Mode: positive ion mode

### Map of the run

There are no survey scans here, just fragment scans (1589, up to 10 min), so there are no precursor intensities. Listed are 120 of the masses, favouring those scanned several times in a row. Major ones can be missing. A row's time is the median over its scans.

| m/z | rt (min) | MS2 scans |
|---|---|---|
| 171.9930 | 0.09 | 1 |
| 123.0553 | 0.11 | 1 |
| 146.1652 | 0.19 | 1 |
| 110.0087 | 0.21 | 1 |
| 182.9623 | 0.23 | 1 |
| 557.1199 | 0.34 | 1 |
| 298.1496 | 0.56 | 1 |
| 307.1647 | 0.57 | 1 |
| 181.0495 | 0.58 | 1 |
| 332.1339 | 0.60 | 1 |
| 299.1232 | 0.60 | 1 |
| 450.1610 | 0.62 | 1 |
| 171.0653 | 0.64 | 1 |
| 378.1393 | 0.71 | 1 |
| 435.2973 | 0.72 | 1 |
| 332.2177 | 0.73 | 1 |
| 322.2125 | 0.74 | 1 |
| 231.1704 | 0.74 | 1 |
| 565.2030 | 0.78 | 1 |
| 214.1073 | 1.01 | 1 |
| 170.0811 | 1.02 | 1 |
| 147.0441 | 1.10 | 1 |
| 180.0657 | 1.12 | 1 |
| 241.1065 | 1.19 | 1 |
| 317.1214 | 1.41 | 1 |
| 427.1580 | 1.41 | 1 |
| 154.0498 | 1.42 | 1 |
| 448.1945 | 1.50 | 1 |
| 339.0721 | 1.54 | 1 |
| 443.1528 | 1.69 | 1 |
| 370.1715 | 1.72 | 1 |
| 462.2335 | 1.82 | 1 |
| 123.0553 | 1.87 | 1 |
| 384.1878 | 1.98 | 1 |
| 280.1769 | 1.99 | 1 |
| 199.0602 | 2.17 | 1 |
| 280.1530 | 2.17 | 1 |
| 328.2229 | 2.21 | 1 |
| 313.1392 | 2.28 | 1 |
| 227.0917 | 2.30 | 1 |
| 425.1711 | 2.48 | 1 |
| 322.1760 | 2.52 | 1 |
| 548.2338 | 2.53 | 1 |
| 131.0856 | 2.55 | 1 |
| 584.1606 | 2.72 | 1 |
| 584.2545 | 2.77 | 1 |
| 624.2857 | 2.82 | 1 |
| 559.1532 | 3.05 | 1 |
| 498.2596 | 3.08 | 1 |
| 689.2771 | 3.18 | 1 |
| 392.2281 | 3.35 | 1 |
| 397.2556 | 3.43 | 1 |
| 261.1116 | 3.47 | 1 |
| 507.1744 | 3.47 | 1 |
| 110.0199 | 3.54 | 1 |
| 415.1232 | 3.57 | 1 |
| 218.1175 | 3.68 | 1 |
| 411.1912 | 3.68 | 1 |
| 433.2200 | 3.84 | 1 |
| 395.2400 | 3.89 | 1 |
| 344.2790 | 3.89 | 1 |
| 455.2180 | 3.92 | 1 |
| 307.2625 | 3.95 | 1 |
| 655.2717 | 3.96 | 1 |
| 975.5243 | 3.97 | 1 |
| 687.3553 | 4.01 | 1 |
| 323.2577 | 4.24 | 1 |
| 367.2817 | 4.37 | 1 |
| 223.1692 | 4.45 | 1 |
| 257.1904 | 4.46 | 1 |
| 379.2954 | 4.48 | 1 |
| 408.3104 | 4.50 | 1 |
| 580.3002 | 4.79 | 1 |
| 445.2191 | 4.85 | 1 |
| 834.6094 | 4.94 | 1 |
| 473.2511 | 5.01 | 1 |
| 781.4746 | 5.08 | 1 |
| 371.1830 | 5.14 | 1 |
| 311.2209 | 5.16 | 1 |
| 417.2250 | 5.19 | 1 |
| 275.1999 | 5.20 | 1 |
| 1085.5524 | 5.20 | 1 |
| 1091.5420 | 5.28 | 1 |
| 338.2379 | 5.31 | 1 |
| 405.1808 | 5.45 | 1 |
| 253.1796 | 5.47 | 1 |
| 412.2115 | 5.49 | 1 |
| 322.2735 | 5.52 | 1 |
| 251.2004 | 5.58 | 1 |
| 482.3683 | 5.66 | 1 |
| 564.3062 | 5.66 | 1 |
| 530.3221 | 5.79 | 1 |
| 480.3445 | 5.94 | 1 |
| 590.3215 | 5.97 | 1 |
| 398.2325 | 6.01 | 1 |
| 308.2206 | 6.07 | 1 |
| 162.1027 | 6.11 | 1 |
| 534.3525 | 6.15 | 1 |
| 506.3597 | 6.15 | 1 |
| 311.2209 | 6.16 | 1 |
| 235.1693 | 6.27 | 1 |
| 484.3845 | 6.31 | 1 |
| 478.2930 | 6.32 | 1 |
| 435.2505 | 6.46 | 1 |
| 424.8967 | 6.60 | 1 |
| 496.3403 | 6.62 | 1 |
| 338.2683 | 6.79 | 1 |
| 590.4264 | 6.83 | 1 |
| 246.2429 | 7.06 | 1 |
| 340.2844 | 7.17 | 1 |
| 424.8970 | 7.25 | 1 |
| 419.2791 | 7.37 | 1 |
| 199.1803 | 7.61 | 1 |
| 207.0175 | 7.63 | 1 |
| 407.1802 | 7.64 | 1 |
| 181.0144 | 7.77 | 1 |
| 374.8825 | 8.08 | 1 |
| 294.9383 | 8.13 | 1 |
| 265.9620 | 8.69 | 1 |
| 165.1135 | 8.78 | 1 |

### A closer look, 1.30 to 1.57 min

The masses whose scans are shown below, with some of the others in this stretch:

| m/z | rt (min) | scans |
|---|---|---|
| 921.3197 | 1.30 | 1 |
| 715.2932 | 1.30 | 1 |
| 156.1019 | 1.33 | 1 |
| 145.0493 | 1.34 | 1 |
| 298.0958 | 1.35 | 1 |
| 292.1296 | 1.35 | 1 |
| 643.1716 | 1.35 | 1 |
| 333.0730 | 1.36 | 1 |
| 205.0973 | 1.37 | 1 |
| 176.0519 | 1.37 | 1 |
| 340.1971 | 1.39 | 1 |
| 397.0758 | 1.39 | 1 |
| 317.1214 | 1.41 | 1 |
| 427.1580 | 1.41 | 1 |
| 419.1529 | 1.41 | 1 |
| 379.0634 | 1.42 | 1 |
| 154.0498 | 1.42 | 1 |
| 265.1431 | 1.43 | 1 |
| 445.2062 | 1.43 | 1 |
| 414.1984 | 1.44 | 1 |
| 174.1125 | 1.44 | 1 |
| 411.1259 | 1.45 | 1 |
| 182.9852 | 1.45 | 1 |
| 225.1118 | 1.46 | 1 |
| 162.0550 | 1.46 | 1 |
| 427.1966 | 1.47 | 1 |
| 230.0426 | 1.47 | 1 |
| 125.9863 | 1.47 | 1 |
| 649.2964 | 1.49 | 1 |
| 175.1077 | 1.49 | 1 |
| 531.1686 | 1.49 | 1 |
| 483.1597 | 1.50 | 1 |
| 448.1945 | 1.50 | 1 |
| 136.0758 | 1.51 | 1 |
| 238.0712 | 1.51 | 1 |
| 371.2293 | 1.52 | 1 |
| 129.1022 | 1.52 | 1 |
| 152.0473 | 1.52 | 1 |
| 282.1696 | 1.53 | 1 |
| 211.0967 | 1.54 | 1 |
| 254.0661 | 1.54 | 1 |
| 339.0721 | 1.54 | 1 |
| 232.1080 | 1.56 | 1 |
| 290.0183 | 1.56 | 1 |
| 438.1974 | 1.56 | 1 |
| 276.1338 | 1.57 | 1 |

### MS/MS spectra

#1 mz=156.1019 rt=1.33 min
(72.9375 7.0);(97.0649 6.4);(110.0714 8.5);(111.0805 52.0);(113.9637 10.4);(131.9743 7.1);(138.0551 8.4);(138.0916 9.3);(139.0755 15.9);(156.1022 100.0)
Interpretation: Ion formula C8H14NO2+; adduct and structure open. (p = 1.00).
Peak formulas, by exact mass:
156.1022 precursor
139.0755 C8H11O2+ loss of NH3
138.0916 C8H12NO+ loss of H2O
111.0805 C7H11O+ loss of CH3NO
97.0649 C6H9O+ loss of C2H5NO

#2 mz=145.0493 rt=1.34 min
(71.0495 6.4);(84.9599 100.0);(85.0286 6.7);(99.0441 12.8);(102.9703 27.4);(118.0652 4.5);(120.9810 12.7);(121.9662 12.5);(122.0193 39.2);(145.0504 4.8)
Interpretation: Tentative composition C6H9O4+. Some main peaks are unassigned, so the spectrum may be mixed.

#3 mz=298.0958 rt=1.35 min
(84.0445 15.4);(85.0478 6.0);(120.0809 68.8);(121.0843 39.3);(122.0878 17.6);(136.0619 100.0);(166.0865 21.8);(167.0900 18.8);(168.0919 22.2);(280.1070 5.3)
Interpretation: Tentatively 5'-methylthioadenosine, CSCC1OC(n2cnc3c(N)ncnc32)C(O)C1O (C11H15N5O3S, [M+H]+). (p = 0.56).
Ranked candidates for C11H15N5O3S [M+H]+:
5'-methylthioadenosine, CSCC1OC(n2cnc3c(N)ncnc32)C(O)C1O (0.56)
not listed (0.44)
Peak formulas, by exact mass:
166.0865 C9H12NO2+
136.0619 C5H6N5+
120.0809 C8H10N+
84.0445 C4H6NO+

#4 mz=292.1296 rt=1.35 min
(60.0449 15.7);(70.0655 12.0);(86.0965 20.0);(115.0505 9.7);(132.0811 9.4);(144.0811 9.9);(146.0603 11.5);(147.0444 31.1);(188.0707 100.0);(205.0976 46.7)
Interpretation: Likely NC(CO)C(=O)NC(Cc1c[nH]c2ccccc12)C(=O)O or a close isomer (C14H17N3O4, [M+H]+). (p = 0.73). Likely class: Carboxylic acids and derivatives.
Peak formulas, by exact mass:
205.0976 C11H13N2O2+ loss of C3H5NO2
188.0707 C11H10NO2+
147.0444 C9H7O2+
146.0603 C9H8NO+
144.0811 C10H10N+
132.0811 C9H10N+
115.0505 C4H7N2O2+
86.0965 C5H12N+
70.0655 C4H8N+
60.0449 C2H6NO+

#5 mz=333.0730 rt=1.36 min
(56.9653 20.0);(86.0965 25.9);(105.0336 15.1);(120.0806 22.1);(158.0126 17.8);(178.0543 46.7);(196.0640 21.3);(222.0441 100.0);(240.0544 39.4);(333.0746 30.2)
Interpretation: Low-mass fragments fit 120.0806 C8H10N+, 86.0965 C5H12N+. Possible markers: 120.0806 (phenylalanine immonium), 86.0965 (leucine or isoleucine immonium).

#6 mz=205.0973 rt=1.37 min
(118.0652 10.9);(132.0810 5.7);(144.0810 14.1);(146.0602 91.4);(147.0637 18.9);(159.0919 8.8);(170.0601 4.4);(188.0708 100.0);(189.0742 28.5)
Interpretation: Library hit: Tryptophan; C11H12N2O2; [M+H]+; NC(Cc1c[nH]c2ccccc12)C(=O)O. The isomer O=C(O)CNCc1c[nH]c2ccccc12 fits about as well. Belongs to Indoles and derivatives.
Peak formulas, by exact mass:
188.0708 C11H10NO2+ loss of NH3
170.0601 C11H8NO+ loss of H2O + NH3
159.0919 C10H11N2+ loss of CH2O2
146.0602 C9H8NO+ loss of C2H5NO
144.0810 C10H10N+ loss of CH3NO2
132.0810 C9H10N+ loss of C2H3NO2
118.0652 C8H8N+ loss of C3H5NO2

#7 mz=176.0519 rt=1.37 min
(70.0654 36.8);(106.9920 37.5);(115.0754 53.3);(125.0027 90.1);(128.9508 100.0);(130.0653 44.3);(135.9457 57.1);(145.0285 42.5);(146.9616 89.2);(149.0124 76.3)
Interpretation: Low-mass fragments fit 130.0653 C9H8N+. Possible markers: 130.0653 (indole methylene).

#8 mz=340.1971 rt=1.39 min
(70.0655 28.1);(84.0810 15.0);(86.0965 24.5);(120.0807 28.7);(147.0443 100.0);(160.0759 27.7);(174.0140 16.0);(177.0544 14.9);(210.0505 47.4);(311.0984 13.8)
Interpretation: Low-mass fragments fit 120.0807 C8H10N+, 86.0965 C5H12N+, 84.0810 C5H10N+, 70.0655 C4H8N+. Possible markers: 120.0807 (phenylalanine immonium), 86.0965 (leucine or isoleucine immonium), 84.0810 (lysine or pipecolate immonium).

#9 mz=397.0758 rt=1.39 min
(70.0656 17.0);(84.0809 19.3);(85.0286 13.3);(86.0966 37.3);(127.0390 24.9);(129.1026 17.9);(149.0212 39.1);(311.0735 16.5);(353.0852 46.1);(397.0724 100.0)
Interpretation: Mass differences fit CO2 to 353.0852. Low-mass fragments fit 129.1026 C6H13N2O+, 86.0966 C5H12N+, 85.0286 C4H5O2+, 84.0809 C5H10N+, 70.0656 C4H8N+. Possible markers: 86.0966 (leucine or isoleucine immonium), 84.0809 (lysine or pipecolate immonium), 70.0656 (proline immonium). Candidate ion formulas, none certain: C11H18N4O10P+ 0.45.

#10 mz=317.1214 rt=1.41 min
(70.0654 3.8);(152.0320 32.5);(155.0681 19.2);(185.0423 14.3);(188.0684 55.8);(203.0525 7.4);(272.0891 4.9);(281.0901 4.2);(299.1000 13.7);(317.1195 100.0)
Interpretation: Likely formula C12H22O8 ([M+Na]+, ion C12H22NaO8+). (p = 0.94).
Peak formulas, by exact mass:
317.1195 precursor
203.0525 C6H12NaO6+
185.0423 C6H10NaO5+
155.0681 C6H12NaO3+

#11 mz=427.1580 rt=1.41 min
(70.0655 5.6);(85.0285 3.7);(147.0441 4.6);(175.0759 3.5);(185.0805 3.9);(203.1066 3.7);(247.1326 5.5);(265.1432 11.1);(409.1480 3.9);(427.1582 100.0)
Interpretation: Tentative composition C16H23N6O8+. The call may need more than this one scan. (p = 0.51).
Ranked candidates for C16H22N6O8 [M+H]+:
CC(O)C(NC(=O)N(C)c1ncnc2c1ncn2C1OC(CO)C(O)C1O)C(=O)O (0.23)
not listed (0.77)
Peak formulas, by exact mass:
427.1582 precursor
409.1480 C16H21N6O7+ loss of H2O
185.0805 C9H13O4+
175.0759 C11H11O2+
147.0441 C9H7O2+
85.0285 C4H5O2+
70.0655 C4H8N+

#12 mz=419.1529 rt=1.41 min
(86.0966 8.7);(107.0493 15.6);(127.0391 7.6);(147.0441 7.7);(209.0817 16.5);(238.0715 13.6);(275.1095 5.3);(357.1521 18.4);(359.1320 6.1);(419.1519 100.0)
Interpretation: Mass differences fit C2H4O2 to 359.1320. Low-mass fragments fit 127.0391 C6H7O3+, 107.0493 C7H7O+, 86.0966 C5H12N+. Possible markers: 86.0966 (leucine or isoleucine immonium).

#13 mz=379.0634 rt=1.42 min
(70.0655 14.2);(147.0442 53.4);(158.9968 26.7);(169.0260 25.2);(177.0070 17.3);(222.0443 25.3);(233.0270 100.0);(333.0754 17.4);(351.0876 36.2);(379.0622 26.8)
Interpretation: Low-mass fragments fit 70.0655 C4H8N+.

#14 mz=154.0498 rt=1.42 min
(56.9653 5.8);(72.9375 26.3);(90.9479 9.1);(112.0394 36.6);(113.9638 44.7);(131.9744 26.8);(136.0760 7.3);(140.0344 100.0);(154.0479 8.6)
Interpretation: Likely formula C7H7NO3 ([M+H]+, ion C7H8NO3+). (p = 0.98).
Ranked candidates for C7H7NO3 [M+H]+:
methyl 3-hydroxypyridine-2-carboxylate, COC(=O)c1ncccc1O (0.09)
methyl 5-hydroxypyridine-2-carboxylate, COC(=O)c1ccc(O)cn1 (0.06)
methyl 4-methylidene-5-oxo-1H-pyrrole-2-carboxylate, C=C1C=C(C(=O)OC)NC1=O (0.03)
not listed (0.82)
Peak formulas, by exact mass:
140.0344 C6H6NO3+ loss of CH2
112.0394 C5H6NO2+ loss of C2H2O

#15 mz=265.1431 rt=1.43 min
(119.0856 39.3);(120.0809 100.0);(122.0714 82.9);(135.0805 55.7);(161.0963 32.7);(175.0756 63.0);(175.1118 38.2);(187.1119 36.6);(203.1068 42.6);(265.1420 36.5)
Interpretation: Mass differences fit C6H10O4 to 119.0856. Low-mass fragments fit 135.0805 C9H11O+, 120.0809 C8H10N+, 119.0856 C9H11+. Possible markers: 120.0809 (phenylalanine immonium).

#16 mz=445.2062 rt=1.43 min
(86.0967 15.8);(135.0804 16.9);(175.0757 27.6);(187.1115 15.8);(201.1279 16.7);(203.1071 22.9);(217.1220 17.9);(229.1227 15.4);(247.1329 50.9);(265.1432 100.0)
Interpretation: Mass differences fit C6H12O6 to 265.1432. Low-mass fragments fit 86.0967 C5H12N+. Possible markers: 86.0967 (leucine or isoleucine immonium).

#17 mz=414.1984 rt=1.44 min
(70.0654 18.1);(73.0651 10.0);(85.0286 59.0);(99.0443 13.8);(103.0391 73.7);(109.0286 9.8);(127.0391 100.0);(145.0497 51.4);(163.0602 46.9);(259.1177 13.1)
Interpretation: Likely formula C16H28O11 ([M+NH4]+, ion C16H32NO11+). (p = 0.99).
Peak formulas, by exact mass:
163.0602 C6H11O5+
145.0497 C6H9O4+
127.0391 C6H7O3+
109.0286 C6H5O2+
103.0391 C4H7O3+
99.0443 C5H7O2+
85.0286 C4H5O2+
73.0651 C4H9O+

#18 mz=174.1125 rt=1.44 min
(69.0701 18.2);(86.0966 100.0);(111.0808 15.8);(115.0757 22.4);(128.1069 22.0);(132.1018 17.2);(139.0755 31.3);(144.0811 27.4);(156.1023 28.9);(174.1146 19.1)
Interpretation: Likely formula C8H15NO3 ([M+H]+, ion C8H16NO3+). (p = 0.91).
Ranked candidates for C8H15NO3 [M+H]+:
N-acetyl-l-leucine, CC(=O)NC(CC(C)C)C(=O)O (0.23)
N-Acetyl-allo-isoleucine, CCC(C)C(NC(C)=O)C(=O)O (0.09)
CC(=O)CC(C)NC(C)C(=O)O (0.06)
N-acetyl-d-norleucine, CCCCC(NC(C)=O)C(=O)O (0.04)
not listed (0.58)
Peak formulas, by exact mass:
174.1146 precursor
156.1023 C8H14NO2+ loss of H2O
139.0755 C8H11O2+ loss of H2O + NH3
132.1018 C6H14NO2+ loss of C2H2O
128.1069 C7H14NO+ loss of CH2O2
115.0757 C6H11O2+ loss of C2H5NO
111.0808 C7H11O+ loss of CH5NO2
86.0966 C5H12N+ loss of C3H4O3
69.0701 C5H9+

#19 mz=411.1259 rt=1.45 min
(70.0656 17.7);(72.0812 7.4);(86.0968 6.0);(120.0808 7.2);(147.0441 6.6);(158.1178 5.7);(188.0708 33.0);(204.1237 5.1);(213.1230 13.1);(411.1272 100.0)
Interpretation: Low-mass fragments fit 158.1178 C8H16NO2+, 120.0808 C8H10N+, 86.0968 C5H12N+, 72.0812 C4H10N+, 70.0656 C4H8N+. Possible markers: 120.0808 (phenylalanine immonium), 86.0968 (leucine or isoleucine immonium), 70.0656 (proline immonium). Candidate ion formulas, none certain: C14H23N2O12+ 0.12.

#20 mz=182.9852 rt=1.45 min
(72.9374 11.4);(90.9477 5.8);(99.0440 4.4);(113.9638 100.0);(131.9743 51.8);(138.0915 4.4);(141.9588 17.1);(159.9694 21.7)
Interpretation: Likely inorganic or metal-containing ion. (p = 0.80)

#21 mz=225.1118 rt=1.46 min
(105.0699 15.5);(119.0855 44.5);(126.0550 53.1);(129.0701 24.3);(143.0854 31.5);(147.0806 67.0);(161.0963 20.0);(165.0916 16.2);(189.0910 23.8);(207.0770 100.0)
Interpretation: Likely formula C12H16O4 ([M+H]+, ion C12H17O4+). (p = 0.91).
Peak formulas, by exact mass:
189.0910 C12H13O2+ loss of 2 H2O
165.0916 C10H13O2+ loss of C2H4O2
161.0963 C11H13O+ loss of CH2O2 + H2O
147.0806 C10H11O+ loss of C2H6O3
143.0854 C11H11+
129.0701 C10H9+
119.0855 C9H11+
105.0699 C8H9+

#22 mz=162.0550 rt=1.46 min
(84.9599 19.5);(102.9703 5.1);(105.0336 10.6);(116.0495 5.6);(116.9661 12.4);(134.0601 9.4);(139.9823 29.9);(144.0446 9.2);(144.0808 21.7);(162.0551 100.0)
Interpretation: Ion formula C9H8NO2+; adduct and structure open. This scan alone may not settle the call.

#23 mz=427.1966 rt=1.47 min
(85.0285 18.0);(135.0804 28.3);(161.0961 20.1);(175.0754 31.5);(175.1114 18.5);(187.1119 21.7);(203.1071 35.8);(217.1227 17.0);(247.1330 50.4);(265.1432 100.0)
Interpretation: Likely formula C21H30O9 ([M+H]+, ion C21H31O9+). (p = 0.95).
Peak formulas, by exact mass:
265.1432 C15H21O4+
247.1330 C15H19O3+
217.1227 C14H17O2+
203.1071 C13H15O2+
187.1119 C13H15O+
175.1114 C12H15O+
175.0754 C11H11O2+
161.0961 C11H13O+
135.0804 C9H11O+
85.0285 C4H5O2+

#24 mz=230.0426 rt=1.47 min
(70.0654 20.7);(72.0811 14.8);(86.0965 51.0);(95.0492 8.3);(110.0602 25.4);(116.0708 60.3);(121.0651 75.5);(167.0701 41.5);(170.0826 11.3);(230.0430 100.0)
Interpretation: Tentative composition C10H9NNaO4+. This ion alone may not settle the call.

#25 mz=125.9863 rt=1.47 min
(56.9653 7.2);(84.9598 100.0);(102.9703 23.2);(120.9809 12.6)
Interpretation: Likely calcium adduct ion: CaC3H4NO2+. (p = 0.65)

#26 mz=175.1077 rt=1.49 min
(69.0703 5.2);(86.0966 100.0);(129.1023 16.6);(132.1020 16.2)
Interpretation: [M+H]+ of C7H14N2O3; a weak lead is 2-(carbamoylamino)-3-methylpentanoic acid, CCC(C)C(NC(N)=O)C(=O)O or something close to it. (p = 0.51).
Ranked candidates for C7H14N2O3 [M+H]+:
2-(carbamoylamino)-3-methylpentanoic acid, CCC(C)C(NC(N)=O)C(=O)O (0.40)
CC(C)CC(NC(N)=O)C(=O)O (0.04)
not listed (0.56)
Peak formulas, by exact mass:
132.1020 C6H14NO2+ loss of HNCO
129.1023 C6H13N2O+ loss of CH2O2
86.0966 C5H12N+ loss of C2H3NO3
69.0703 C5H9+

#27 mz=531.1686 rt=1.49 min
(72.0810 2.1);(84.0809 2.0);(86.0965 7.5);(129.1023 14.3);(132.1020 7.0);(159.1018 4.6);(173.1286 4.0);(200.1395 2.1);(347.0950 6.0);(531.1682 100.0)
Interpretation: Low-mass fragments fit 159.1018 C8H15O3+, 132.1020 C6H14NO2+, 86.0965 C5H12N+, 84.0809 C5H10N+, 72.0810 C4H10N+. Possible markers: 86.0965 (leucine or isoleucine immonium).

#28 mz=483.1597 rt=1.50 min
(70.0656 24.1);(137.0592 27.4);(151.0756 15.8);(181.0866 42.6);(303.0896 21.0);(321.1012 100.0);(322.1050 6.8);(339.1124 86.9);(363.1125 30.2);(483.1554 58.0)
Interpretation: Low-mass fragments fit 70.0656 C4H8N+. Possible markers: 70.0656 (proline immonium).

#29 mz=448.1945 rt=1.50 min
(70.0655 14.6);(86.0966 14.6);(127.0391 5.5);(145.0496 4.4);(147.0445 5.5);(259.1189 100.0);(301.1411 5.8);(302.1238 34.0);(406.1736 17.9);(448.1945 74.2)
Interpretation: Tentative composition C19H26N7O6+. (p = 0.60).
Ranked candidates for C19H25N7O6 [M+H]+:
NC1=NC2NCC(CNc3ccc(C(=O)NC(CCC(=O)O)C(=O)O)cc3)NC2C(=O)N1 (0.33)
not listed (0.67)
Peak formulas, by exact mass:
448.1945 precursor
406.1736 C18H24N5O6+ loss of CH2N2
302.1238 C14H16N5O3+
147.0445 C9H7O2+
145.0496 C6H9O4+
127.0391 C6H7O3+
86.0966 C5H12N+
70.0655 C4H8N+

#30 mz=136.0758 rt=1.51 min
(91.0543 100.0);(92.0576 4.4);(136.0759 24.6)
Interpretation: Ion formula C8H10NO+; adduct and structure open. (p = 1.00).
Peak formulas, by exact mass:
136.0759 precursor
91.0543 C7H7+ loss of CH3NO

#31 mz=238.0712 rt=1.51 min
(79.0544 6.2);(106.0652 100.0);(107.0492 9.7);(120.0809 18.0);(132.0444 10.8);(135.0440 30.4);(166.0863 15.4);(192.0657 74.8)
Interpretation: [M+H]+ of C11H11NO5, probably 3-[[carboxy(phenyl)methyl]amino]-3-oxopropanoic acid, O=C(O)CC(=O)NC(C(=O)O)c1ccccc1. (p = 0.71). Likely class: Carboxylic acids and derivatives.
Ranked candidates for C11H11NO5 [M+H]+:
3-[[carboxy(phenyl)methyl]amino]-3-oxopropanoic acid, O=C(O)CC(=O)NC(C(=O)O)c1ccccc1 (0.71)
not listed (0.29)
Peak formulas, by exact mass:
192.0657 C10H10NO3+ loss of CH2O2
166.0863 C9H12NO2+ loss of C2O3
135.0440 C8H7O2+ from *C(C(=O)O)c1ccccc1
132.0444 C8H6NO+
120.0809 C8H10N+
107.0492 C7H7O+
106.0652 C7H8N+
79.0544 C6H7+ from *c1ccccc1

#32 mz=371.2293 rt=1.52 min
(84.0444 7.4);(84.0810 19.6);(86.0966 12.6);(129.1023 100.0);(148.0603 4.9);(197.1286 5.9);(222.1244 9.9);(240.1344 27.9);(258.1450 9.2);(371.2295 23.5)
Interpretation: Ion formula C17H31N4O5+; adduct and structure open. (p = 1.00).
Ranked candidates:
Glu-Lys-Leu, CC(C)CC(NC(=O)C(CCCCN)NC(=O)C(N)CCC(=O)O)C(=O)O as [M+H-H2O]+ (0.06)
CC(C)CC(NC(=O)C(CCCCN)NC(=O)C1CCC(=O)N1)C(=O)O as [M+H]+ (in silico) (0.04)
Glu-Lys-Ile, CCC(C)C(NC(=O)C(CCCCN)NC(=O)C(N)CCC(=O)O)C(=O)O as [M+H-H2O]+ (0.04)
not listed (0.86)
Peak formulas, by exact mass:
371.2295 precursor
258.1450 C11H20N3O4+
240.1344 C11H18N3O3+
222.1244 C11H16N3O2+
197.1286 C10H17N2O2+
148.0603 C5H10NO4+
129.1023 C6H13N2O+
86.0966 C5H12N+
84.0810 C5H10N+
84.0444 C4H6NO+

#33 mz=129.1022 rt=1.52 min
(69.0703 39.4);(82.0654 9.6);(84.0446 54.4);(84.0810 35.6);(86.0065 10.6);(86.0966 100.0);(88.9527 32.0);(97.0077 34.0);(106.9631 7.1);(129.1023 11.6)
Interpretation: Ion formula C6H13N2O+; adduct and structure open. May be an in-source fragment. (p = 0.97).
Peak formulas, by exact mass:
129.1023 precursor
86.0966 C5H12N+ loss of HNCO
84.0810 C5H10N+ loss of CH3NO
84.0446 C4H6NO+ loss of C2H7N
82.0654 C5H8N+ loss of CH5NO
69.0703 C5H9+ loss of CH4N2O

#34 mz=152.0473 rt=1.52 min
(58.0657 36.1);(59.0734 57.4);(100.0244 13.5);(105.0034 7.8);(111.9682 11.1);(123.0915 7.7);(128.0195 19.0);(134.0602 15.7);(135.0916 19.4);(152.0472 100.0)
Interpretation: Low-mass fragments fit 58.0657 C3H8N+.

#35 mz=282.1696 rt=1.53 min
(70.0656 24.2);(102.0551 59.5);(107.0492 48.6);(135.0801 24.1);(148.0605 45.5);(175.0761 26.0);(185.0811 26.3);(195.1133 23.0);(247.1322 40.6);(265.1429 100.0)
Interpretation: Ion formula C15H24NO4+; adduct and structure open. (p = 1.00).
Peak formulas, by exact mass:
265.1429 C15H21O4+ loss of NH3
247.1322 C15H19O3+ loss of H2O + NH3
185.0811 C9H13O4+ loss of C6H11N
135.0801 C9H11O+
107.0492 C7H7O+

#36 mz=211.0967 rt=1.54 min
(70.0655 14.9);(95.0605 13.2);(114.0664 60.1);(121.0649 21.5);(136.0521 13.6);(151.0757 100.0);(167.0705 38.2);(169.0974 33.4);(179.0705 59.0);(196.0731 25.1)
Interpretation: Mass differences fit CH4O to 179.0705, C2H4O2 to 151.0757. Low-mass fragments fit 169.0974 C8H13N2O2+, 121.0649 C8H9O+, 95.0605 C5H7N2+, 70.0655 C4H8N+.

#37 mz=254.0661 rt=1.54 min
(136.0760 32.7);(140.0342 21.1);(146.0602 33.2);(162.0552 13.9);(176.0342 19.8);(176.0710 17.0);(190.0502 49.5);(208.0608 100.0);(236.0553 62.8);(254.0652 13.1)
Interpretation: Likely formula C11H11NO6 ([M+H]+, ion C11H12NO6+). (p = 0.94).
Peak formulas, by exact mass:
254.0652 precursor
236.0553 C11H10NO5+ loss of H2O
208.0608 C10H10NO4+ loss of CH2O2
190.0502 C10H8NO3+ loss of CH2O2 + H2O
176.0710 C10H10NO2+ loss of CH2O4
176.0342 C9H6NO3+ loss of C2H6O3
162.0552 C9H8NO2+ loss of C2H4O4
146.0602 C9H8NO+
140.0342 C6H6NO3+
136.0760 C8H10NO+

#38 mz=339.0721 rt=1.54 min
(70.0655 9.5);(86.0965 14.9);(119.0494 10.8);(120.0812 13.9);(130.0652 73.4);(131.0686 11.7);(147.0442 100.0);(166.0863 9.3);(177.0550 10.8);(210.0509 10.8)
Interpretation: Low-mass fragments fit 130.0652 C9H8N+, 120.0812 C8H10N+, 86.0965 C5H12N+, 70.0655 C4H8N+. Possible markers: 130.0652 (indole methylene).

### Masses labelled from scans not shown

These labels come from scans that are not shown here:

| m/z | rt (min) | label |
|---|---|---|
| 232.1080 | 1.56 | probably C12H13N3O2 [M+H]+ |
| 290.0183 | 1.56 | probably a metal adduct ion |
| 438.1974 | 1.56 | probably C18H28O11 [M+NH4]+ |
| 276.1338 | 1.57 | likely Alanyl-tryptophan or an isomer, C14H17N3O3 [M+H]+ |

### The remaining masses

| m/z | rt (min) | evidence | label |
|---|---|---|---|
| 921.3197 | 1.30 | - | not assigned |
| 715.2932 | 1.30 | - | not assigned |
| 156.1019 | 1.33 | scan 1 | C8H14NO2+ |
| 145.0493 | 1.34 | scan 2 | tentatively C6H9O4+ (the spectrum may be mixed) |
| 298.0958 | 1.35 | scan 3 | tentatively 5'-methylthioadenosine, C11H15N5O3S [M+H]+ |
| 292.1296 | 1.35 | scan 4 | likely NC(CO)C(=O)NC(Cc1c[nH]c2ccccc12)C(=O)O or an isomer, C14H17N3O4 [M+H]+ |
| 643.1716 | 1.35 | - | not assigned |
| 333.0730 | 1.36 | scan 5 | not assigned |
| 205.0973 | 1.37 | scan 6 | putatively Tryptophan or an isomer, C11H12N2O2 [M+H]+ |
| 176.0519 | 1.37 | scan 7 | not assigned |
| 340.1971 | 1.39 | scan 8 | not assigned |
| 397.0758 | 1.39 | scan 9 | not assigned |
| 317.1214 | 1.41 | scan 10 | probably C12H22O8 [M+Na]+ |
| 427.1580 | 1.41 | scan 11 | tentatively C16H23N6O8+ |
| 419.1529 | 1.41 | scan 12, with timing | probably [M+Na]+ of the molecule that gives 414.1984 (C16H28O11) |
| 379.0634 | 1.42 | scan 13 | not assigned |
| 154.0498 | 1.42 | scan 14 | probably C7H7NO3 [M+H]+ |
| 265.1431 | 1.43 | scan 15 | not assigned |
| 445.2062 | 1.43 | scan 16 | not assigned |
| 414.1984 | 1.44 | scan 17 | probably C16H28O11 [M+NH4]+ |
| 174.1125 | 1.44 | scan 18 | probably C8H15NO3 [M+H]+ |
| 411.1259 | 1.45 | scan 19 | not assigned |
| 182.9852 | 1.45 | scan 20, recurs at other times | probably an inorganic or metal-containing ion (perhaps background, or a peak's tail) |
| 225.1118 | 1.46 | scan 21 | probably C12H16O4 [M+H]+ |
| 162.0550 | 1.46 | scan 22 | probably C9H8NO2+ |
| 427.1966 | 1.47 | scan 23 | probably C21H30O9 [M+H]+ |
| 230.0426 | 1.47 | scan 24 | tentatively C10H9NNaO4+ |
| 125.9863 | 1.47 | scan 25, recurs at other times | probably a calcium adduct ion (perhaps background, or a peak's tail) |
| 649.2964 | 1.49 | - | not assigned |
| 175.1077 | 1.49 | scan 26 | tentatively 2-(carbamoylamino)-3-methylpentanoic acid or an isomer, C7H14N2O3 [M+H]+ |
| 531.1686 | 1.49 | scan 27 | not assigned |
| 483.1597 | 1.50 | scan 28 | not assigned |
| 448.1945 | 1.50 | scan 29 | tentatively C19H26N7O6+ |
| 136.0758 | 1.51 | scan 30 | C8H10NO+ |
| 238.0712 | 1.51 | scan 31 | likely 3-[[carboxy(phenyl)methyl]amino]-3-oxopropanoic acid, C11H11NO5 [M+H]+ |
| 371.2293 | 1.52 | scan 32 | C17H31N4O5+ |
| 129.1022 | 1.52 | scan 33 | C6H13N2O+ |
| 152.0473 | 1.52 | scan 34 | not assigned |
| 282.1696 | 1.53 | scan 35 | C15H24NO4+ |
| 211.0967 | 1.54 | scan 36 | not assigned |
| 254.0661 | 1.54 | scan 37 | probably C11H11NO6 [M+H]+ |
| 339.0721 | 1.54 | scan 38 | not assigned |

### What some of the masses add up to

- At 1.44 min, 2 masses probably come from one molecule, C16H28O11: 414.1984 [M+NH4]+ and 419.1529 [M+Na]+.